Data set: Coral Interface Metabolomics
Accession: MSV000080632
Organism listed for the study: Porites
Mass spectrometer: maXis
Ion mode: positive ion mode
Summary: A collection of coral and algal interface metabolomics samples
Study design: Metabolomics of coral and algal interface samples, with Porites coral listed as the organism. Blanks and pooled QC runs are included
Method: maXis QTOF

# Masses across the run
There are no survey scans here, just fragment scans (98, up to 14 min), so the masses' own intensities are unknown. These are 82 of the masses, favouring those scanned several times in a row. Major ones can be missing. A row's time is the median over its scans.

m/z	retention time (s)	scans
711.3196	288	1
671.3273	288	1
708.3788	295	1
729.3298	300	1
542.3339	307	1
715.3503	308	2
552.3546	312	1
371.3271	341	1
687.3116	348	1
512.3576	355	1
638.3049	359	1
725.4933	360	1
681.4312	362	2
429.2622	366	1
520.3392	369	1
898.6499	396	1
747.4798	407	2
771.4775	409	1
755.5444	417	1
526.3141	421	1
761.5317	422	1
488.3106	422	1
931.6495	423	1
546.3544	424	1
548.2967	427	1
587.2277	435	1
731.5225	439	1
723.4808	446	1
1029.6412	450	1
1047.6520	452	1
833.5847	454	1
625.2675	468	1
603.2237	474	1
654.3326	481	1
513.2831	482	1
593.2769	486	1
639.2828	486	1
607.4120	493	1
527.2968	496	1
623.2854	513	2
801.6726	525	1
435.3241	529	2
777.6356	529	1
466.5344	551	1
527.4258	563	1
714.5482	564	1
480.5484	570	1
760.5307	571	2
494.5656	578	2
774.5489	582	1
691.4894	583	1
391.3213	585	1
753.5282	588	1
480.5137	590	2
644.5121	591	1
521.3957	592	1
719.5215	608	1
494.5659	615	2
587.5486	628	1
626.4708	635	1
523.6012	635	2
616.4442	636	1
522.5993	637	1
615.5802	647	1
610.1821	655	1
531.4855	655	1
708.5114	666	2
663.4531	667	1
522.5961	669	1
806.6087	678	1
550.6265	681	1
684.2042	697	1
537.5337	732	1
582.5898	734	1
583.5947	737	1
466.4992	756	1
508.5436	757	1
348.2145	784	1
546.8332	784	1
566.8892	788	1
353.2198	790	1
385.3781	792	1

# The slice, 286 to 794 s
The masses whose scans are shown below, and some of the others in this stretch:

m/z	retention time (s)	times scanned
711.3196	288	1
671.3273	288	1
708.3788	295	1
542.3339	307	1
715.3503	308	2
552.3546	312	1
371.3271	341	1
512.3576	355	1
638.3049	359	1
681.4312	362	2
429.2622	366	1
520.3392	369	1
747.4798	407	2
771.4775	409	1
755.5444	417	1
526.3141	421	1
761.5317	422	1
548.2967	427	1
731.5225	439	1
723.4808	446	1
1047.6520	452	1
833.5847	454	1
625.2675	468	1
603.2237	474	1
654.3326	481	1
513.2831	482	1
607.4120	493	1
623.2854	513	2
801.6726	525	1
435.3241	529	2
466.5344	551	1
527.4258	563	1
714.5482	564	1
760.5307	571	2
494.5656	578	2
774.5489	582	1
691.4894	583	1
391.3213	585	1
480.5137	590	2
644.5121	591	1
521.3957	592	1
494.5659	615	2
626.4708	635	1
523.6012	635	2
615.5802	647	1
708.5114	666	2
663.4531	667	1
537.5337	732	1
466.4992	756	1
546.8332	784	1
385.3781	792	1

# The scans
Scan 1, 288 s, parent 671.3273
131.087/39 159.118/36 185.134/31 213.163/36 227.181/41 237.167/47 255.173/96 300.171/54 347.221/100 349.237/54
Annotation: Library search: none. Formula: undetermined. Neutral losses: C12H20O10 to 347.221.

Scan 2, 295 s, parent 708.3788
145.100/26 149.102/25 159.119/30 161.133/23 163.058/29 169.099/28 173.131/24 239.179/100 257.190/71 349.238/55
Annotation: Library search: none. Formula: undetermined. Small ions: 161.133 C12H17+.

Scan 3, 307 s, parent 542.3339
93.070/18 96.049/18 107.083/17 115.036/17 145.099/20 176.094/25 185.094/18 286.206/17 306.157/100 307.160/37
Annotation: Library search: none. Formula: undetermined. Small ions: 93.070 C7H9+.

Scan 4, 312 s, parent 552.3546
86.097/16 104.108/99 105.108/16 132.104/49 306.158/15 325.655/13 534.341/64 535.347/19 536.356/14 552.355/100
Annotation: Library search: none. Formula: undetermined. Small ions: 104.108 C5H14NO+, 86.097 C5H12N+. Often a marker: 104.108 (choline), 86.097 (leucine or isoleucine immonium); isomers are possible.

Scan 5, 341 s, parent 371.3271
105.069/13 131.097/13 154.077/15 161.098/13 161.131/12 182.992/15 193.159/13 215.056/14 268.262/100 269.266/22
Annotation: Composition C21H43N2O3+; not identified further. A better scan would help confirm this.

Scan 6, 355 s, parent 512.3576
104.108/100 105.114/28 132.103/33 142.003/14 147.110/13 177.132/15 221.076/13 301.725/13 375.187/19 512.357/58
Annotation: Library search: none. Formula: undetermined. Small ions: 105.114 C3H13N4+, 104.108 C5H14NO+. Often a marker: 104.108 (choline); isomers are possible.

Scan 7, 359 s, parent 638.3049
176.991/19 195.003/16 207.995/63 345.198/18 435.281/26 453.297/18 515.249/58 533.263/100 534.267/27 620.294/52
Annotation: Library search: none. Formula: undetermined. Neutral losses: H2O to 620.294.

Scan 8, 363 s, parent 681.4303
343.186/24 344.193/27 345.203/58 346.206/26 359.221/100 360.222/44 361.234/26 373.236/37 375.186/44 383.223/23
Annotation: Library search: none. Formula: undetermined.

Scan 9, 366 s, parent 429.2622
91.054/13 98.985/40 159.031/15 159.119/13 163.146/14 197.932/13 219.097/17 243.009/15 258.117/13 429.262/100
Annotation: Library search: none. Formula: undetermined. Small ions: 91.054 C7H7+. Often a marker: 91.054 (benzyl or tropylium); isomers are possible.

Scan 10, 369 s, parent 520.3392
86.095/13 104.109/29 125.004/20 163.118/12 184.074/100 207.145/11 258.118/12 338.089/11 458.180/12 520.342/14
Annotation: Tentatively the lipid LPC 18:2 (C26H50NO7P, [M+H]+).

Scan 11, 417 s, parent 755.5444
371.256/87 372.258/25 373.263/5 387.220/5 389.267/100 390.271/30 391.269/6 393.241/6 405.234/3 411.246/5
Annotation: Ion formula probably C44H76NaO8+.

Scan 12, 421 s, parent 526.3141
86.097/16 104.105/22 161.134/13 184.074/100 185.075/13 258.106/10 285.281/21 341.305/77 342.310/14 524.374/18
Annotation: Tentatively the lipid LPS 18:0 (C24H48NO9P, [M+H]+).

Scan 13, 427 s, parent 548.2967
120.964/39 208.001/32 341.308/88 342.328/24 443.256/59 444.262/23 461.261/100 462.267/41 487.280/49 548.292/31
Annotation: Ion formula probably C24H48NNaO9P+.

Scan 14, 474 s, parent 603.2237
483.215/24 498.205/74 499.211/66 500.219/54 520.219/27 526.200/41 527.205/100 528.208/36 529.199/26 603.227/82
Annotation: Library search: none. Candidate ion formulas, none certain: C30H34F3N4O4S+, score 0.14.

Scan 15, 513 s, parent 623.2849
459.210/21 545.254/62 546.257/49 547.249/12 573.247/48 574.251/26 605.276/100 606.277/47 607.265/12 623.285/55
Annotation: Ion formula probably C36H39N4O6+. Likely class: Tetrapyrroles and derivatives.

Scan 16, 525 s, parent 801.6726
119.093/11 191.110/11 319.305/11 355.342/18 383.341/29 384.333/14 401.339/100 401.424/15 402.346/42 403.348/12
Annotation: Ion formula probably C54H89O4+. This ion alone may not settle the call.

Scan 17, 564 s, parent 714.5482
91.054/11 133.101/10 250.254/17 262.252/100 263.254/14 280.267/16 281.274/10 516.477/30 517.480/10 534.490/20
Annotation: Likely the lipid HexCer 34:2;O3 (C40H75NO9, [M+H]+).

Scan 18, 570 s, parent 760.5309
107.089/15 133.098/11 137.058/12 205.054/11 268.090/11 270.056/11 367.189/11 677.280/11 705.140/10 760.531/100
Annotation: Level 3: PC O-36:8 | C44H74NO7P | [M+H]+.

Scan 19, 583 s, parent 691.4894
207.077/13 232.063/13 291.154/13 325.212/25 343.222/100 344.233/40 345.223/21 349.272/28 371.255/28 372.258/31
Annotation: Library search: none. Formula: undetermined.

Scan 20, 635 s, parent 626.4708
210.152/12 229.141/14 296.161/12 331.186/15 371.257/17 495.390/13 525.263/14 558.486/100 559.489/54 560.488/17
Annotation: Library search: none. Formula: undetermined.

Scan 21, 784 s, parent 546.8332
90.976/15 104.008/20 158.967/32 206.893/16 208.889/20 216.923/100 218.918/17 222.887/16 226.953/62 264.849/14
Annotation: Likely inorganic or metal-containing ion.

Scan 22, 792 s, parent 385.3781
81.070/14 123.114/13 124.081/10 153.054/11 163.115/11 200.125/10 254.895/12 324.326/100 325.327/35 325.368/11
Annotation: Ion formula probably C23H49N2O2+.

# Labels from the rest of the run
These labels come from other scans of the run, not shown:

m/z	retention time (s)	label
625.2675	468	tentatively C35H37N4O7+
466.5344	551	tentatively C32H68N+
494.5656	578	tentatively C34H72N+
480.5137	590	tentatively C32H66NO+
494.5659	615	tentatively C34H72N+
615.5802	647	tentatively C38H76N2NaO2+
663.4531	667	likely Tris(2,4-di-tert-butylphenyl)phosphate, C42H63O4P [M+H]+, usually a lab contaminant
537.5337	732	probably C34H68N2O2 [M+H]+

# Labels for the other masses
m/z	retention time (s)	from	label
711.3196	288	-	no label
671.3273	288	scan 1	no label
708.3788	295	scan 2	no label
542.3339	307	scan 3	no label
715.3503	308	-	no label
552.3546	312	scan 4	no label
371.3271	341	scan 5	probably C21H43N2O3+
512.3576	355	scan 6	no label
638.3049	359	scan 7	no label
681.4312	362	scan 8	no label
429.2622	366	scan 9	no label
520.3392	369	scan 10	tentatively LPC 18:2, C26H50NO7P [M+H]+
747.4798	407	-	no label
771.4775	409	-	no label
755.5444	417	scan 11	tentatively C44H76NaO8+
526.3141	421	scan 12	tentatively LPS 18:0, C24H48NO9P [M+H]+
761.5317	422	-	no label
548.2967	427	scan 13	tentatively C24H48NNaO9P+
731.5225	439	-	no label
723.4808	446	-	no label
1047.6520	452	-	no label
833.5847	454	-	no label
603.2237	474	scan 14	no label
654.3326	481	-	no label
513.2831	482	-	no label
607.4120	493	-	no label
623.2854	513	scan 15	tentatively C36H39N4O6+
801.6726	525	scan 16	tentatively C54H89O4+
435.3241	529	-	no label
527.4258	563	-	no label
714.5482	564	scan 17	likely HexCer 34:2;O3, C40H75NO9 [M+H]+
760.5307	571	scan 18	PC O-36:8, C44H74NO7P [M+H]+
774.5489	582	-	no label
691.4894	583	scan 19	no label
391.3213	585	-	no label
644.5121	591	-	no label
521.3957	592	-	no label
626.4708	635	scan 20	no label
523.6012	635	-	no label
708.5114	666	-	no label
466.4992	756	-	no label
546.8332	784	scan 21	probably an inorganic or metal-containing ion
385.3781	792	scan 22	tentatively C23H49N2O2+